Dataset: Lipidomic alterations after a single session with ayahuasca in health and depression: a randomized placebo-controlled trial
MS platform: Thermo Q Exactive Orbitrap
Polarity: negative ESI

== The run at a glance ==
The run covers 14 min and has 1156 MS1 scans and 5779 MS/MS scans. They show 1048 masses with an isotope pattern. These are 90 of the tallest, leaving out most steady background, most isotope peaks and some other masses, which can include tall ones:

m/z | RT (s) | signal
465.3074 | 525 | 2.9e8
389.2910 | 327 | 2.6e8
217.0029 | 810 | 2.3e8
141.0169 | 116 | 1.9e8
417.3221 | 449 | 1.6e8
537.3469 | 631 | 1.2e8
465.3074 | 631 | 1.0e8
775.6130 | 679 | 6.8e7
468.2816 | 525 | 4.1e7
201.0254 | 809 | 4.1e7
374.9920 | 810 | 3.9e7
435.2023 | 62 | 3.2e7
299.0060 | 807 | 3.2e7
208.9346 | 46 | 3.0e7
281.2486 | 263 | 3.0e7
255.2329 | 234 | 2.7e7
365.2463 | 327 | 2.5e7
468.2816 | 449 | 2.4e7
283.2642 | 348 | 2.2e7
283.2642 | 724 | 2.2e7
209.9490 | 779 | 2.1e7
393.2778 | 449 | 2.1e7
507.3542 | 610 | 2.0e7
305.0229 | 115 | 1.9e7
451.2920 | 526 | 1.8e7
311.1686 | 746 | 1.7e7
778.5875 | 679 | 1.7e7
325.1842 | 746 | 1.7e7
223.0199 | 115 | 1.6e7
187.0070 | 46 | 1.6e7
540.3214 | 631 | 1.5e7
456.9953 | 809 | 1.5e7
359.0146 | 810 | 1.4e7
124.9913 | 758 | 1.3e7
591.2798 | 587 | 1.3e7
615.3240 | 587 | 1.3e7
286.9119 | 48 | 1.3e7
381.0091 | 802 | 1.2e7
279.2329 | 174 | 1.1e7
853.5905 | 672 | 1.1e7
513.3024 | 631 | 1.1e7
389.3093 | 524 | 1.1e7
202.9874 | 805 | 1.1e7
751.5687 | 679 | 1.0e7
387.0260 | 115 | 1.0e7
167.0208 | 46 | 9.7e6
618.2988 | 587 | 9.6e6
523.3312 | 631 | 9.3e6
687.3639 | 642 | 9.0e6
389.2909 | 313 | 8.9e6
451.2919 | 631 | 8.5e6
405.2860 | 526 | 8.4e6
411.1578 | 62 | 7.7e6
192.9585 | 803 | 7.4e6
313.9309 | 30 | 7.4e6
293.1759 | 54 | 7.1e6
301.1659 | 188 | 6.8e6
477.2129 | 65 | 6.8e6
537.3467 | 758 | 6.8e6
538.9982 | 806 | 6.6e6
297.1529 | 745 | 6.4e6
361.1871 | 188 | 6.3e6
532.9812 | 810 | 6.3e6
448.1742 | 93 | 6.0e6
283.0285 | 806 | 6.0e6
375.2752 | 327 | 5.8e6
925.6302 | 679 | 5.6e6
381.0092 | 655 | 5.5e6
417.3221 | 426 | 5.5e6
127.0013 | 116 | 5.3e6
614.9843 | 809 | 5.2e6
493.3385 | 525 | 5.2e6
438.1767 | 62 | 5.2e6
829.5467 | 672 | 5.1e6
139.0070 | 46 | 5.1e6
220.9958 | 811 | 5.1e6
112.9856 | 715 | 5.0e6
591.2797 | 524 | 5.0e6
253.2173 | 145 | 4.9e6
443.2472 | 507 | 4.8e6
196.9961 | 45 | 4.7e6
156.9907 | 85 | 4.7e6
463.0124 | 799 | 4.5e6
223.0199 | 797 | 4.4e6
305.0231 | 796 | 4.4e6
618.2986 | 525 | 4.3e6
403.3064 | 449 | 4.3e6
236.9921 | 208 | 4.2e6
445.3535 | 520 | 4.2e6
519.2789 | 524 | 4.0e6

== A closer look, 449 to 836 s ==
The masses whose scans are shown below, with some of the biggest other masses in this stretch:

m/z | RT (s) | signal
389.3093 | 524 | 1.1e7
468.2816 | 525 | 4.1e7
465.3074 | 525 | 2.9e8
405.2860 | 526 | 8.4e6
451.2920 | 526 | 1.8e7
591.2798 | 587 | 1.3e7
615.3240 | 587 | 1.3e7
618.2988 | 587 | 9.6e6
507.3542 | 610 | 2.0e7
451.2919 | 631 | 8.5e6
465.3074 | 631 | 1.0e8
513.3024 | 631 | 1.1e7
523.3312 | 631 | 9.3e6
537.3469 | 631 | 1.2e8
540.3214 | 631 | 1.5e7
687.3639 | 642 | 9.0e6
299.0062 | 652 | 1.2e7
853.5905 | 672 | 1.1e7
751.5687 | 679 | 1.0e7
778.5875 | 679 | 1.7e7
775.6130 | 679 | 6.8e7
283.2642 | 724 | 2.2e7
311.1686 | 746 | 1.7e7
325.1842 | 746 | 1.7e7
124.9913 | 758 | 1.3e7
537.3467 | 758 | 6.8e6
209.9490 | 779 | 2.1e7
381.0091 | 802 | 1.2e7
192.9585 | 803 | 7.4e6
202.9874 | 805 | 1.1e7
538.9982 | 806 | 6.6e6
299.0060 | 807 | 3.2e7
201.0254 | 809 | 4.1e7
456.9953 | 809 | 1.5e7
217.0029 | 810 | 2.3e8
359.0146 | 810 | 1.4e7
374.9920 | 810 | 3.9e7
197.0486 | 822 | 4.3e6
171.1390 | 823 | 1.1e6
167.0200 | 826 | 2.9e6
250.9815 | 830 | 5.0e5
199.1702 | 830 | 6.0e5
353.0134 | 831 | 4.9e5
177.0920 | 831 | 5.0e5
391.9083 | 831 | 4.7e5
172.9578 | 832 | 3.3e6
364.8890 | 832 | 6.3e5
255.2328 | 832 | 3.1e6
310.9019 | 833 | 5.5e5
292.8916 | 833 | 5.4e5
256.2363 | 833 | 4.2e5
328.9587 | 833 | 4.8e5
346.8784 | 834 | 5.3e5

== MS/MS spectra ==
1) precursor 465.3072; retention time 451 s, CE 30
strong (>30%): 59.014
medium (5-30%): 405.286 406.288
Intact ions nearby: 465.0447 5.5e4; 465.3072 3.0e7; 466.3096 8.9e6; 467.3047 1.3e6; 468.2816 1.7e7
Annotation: Mass differences fit C2H4O2 to 405.286. Candidate ion formulas, none certain: C23H45O9- 0.86. If C23H45O9-: assigned product ions: 405.286 C21H41O7-, 59.014 C2H3O2-.

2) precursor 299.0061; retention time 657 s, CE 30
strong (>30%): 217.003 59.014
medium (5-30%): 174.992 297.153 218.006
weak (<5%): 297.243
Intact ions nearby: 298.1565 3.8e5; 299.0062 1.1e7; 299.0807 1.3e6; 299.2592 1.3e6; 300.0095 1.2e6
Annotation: Low-mass fragments fit 59.014 C2H3O2-. Candidate ion formulas, none certain: C9H4FN4O7- 0.19.

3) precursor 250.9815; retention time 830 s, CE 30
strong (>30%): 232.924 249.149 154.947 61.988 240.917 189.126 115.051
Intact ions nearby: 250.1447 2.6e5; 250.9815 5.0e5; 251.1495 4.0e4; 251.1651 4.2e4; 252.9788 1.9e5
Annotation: Reads as inorganic or metal-containing ion. A better scan would help confirm this. Confidence 0.78.

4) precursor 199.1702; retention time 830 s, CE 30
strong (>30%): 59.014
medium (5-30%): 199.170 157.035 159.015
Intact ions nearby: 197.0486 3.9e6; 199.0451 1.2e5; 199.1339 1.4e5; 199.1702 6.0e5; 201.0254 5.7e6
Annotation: C12H23O2-; most likely C12H24O2 as [M-H]-. No structure assigned. Confidence 0.72.
Peaks:
  199.170 precursor
  59.014 C2H3O2-

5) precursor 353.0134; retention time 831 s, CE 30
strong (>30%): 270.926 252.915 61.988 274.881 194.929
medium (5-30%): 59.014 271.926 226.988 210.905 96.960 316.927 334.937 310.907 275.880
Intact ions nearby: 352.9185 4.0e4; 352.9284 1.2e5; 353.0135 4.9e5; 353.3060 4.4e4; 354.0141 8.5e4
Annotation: Reads as inorganic or metal-containing ion. Confidence 0.80.

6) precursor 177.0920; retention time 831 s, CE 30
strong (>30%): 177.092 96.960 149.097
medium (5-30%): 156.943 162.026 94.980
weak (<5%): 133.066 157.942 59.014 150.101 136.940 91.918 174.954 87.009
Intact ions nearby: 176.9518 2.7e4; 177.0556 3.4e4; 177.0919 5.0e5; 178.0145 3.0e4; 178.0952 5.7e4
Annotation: C11H13O2-; most likely C11H14O2 as [M-H]-. No structure assigned.

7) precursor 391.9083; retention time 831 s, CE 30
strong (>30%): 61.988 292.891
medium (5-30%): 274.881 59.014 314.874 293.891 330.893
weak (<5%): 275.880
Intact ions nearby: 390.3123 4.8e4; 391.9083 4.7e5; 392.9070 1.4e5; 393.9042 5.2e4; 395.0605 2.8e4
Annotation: Reads as inorganic or metal-containing ion. Confidence 0.80.

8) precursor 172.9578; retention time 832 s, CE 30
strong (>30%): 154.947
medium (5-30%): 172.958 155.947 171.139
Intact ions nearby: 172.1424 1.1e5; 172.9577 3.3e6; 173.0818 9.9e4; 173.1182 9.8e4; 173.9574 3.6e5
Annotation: Mass differences fit H2O to 154.947. Candidate ion formulas, none certain: C5H2ClN2OS- 0.65. Top candidate: [M-H]- of C5H3ClN2OS.

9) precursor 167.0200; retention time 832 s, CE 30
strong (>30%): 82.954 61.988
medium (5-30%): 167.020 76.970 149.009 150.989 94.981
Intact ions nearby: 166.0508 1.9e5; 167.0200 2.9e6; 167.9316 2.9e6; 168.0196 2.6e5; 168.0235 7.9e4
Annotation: Reads as magnesium adduct ion (MgC3H10NO3Cl-). Confidence 0.72.

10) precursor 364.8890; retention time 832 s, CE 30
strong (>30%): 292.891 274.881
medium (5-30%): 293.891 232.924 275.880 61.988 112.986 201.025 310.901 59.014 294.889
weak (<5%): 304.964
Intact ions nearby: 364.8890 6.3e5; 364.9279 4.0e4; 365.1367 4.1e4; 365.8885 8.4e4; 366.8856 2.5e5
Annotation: Reads as inorganic or metal-containing ion. Confidence 0.80.

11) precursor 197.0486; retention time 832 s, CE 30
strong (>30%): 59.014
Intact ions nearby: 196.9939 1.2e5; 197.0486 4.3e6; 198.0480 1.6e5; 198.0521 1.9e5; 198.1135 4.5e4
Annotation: Low-mass fragments fit 59.014 C2H3O2-. Candidate ion formulas, none certain: C6H13O5S- 0.82; C8H10N2O2P- 0.18. Top candidate: [M-H]- of C6H14O5S.

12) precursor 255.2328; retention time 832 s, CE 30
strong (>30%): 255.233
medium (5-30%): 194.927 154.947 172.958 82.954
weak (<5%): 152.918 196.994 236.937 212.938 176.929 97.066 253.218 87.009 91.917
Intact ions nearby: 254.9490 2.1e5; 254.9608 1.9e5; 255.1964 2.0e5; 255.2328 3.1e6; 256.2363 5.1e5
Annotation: The ion is C16H31O2-.

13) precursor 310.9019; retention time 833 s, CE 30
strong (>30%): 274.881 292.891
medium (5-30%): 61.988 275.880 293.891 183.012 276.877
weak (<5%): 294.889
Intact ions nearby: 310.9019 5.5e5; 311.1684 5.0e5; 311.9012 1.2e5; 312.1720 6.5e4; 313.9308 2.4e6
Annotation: Reads as inorganic or metal-containing ion. Confidence 0.80. The spectrum may be mixed.

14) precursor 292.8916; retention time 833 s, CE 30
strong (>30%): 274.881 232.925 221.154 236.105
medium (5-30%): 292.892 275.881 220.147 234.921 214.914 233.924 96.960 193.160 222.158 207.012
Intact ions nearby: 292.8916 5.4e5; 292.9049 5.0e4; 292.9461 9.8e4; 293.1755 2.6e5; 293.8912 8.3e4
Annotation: Reads as inorganic or metal-containing ion. Confidence 0.80.

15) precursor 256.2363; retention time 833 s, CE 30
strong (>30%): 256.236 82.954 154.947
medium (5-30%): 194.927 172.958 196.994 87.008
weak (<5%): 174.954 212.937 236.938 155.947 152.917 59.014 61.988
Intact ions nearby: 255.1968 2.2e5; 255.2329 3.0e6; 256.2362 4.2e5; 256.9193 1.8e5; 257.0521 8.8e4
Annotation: The ion is C16H31O2-. The selected precursor is its M+1 isotope peak.

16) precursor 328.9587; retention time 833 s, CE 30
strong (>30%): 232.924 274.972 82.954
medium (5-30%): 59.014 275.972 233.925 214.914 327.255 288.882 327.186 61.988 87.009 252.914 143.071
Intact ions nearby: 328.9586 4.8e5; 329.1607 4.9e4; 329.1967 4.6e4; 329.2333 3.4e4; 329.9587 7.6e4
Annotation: Reads as inorganic or metal-containing ion. Confidence 0.80.

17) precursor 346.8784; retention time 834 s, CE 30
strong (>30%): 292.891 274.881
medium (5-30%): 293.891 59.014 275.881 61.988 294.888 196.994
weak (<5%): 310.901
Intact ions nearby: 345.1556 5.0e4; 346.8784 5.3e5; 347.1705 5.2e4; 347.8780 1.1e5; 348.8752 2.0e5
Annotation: Reads as inorganic or metal-containing ion. Confidence 0.80.

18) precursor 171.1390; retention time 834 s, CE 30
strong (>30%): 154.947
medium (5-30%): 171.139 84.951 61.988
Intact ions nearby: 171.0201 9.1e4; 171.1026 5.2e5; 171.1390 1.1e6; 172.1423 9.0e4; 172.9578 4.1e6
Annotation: The ion is C10H19O2-. Some main peaks are unassigned, so the spectrum may be mixed.

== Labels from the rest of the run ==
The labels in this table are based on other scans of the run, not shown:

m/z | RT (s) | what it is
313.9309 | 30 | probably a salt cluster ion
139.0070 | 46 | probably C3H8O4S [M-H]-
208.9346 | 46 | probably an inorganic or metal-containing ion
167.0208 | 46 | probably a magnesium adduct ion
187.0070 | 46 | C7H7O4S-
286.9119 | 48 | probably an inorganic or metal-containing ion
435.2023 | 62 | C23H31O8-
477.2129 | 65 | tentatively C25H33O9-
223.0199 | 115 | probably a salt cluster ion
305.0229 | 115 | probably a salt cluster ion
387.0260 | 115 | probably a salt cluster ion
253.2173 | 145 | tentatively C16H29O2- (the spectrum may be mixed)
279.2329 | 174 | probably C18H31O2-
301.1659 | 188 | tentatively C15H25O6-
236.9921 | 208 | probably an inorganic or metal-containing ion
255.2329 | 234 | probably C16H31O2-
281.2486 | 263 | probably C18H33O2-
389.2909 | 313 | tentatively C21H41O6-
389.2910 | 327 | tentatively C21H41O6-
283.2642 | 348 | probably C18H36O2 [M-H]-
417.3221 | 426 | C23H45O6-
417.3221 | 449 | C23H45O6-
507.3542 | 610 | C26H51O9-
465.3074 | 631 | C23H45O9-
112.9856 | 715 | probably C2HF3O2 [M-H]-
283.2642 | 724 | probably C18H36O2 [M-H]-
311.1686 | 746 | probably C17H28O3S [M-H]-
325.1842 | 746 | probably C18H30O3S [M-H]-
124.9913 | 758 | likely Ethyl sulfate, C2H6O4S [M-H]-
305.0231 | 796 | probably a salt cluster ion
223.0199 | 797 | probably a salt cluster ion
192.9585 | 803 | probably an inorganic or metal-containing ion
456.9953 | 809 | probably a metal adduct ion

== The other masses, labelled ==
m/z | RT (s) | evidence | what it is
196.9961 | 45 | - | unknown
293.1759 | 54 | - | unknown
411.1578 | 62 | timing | probably [M+Cl]- of the molecule that gives 435.2023 (C21H28O6)
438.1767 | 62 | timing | probably [M+NO3]- of the molecule that gives 435.2023 (C21H28O6)
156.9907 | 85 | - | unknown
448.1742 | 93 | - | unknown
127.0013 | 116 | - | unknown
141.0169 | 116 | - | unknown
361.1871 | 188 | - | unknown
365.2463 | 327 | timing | probably [M+Cl]- of the molecule that gives 389.2910 (tentatively C19H38O4)
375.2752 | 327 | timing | probably [M+HCOO]- of the molecule that gives 389.2910 (tentatively C19H38O4)
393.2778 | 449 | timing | probably [M+Cl]- of the molecule that gives 417.3221 (C21H42O4)
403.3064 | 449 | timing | probably [M+HCOO]- of the molecule that gives 417.3221 (C21H42O4)
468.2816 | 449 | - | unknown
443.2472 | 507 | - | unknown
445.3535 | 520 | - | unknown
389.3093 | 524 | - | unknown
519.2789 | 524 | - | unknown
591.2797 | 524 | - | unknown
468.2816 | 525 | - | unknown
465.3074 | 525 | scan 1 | unknown
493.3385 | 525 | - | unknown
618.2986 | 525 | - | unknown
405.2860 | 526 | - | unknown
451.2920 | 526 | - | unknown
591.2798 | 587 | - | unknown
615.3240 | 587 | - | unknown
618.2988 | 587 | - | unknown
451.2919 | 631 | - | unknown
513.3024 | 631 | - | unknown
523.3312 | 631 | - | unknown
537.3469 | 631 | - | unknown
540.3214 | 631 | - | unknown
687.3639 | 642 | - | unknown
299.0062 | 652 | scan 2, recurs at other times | unknown (perhaps background, or a peak's tail)
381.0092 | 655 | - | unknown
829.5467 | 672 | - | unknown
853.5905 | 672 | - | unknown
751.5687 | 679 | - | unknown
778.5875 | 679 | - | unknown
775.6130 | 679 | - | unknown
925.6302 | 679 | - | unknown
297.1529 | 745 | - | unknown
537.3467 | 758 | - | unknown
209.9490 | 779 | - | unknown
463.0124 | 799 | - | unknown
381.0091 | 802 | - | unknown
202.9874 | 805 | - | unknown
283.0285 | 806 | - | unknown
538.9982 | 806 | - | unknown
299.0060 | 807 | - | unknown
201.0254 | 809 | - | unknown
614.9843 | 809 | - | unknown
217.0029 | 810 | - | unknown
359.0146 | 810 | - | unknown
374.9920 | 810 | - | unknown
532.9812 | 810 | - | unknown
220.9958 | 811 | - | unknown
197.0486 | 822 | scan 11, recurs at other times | unknown (perhaps background, or a peak's tail)
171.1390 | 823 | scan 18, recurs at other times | probably C10H19O2- (the spectrum may be mixed) (perhaps background, or a peak's tail)
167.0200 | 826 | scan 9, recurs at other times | probably a magnesium adduct ion (perhaps background, or a peak's tail)
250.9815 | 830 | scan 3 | probably an inorganic or metal-containing ion
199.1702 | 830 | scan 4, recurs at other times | probably C12H24O2 [M-H]- (perhaps background, or a peak's tail)
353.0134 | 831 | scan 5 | probably an inorganic or metal-containing ion
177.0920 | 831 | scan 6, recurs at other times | probably C11H14O2 [M-H]- (perhaps background, or a peak's tail)
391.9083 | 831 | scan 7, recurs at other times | probably an inorganic or metal-containing ion (perhaps background, or a peak's tail)
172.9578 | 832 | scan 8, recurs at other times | unknown (perhaps background, or a peak's tail)
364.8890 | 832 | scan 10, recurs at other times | probably an inorganic or metal-containing ion (perhaps background, or a peak's tail)
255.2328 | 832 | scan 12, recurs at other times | probably C16H31O2- (perhaps background, or a peak's tail)
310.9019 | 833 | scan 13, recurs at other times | probably an inorganic or metal-containing ion (perhaps background, or a peak's tail)
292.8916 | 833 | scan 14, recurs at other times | probably an inorganic or metal-containing ion (perhaps background, or a peak's tail)
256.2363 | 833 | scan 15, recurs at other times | perhaps an isotope peak of C16H31O2- (perhaps background, or a peak's tail)
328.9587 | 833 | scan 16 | probably an inorganic or metal-containing ion
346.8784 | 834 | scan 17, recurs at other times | probably an inorganic or metal-containing ion (perhaps background, or a peak's tail)

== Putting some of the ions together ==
- At 62 s, 3 masses probably come from one molecule, C21H28O6: 435.2023 [M+CH3COO]-, 411.1578 [M+Cl]- and 438.1767 [M+NO3]-.
- At 327 s, 3 masses probably come from one molecule, C19H38O4: 389.2910 [M+CH3COO]-, 375.2752 [M+HCOO]- and 365.2463 [M+Cl]-.
- At 449 s, 3 masses probably come from one molecule, C21H42O4: 417.3221 [M+CH3COO]-, 403.3064 [M+HCOO]- and 393.2778 [M+Cl]-.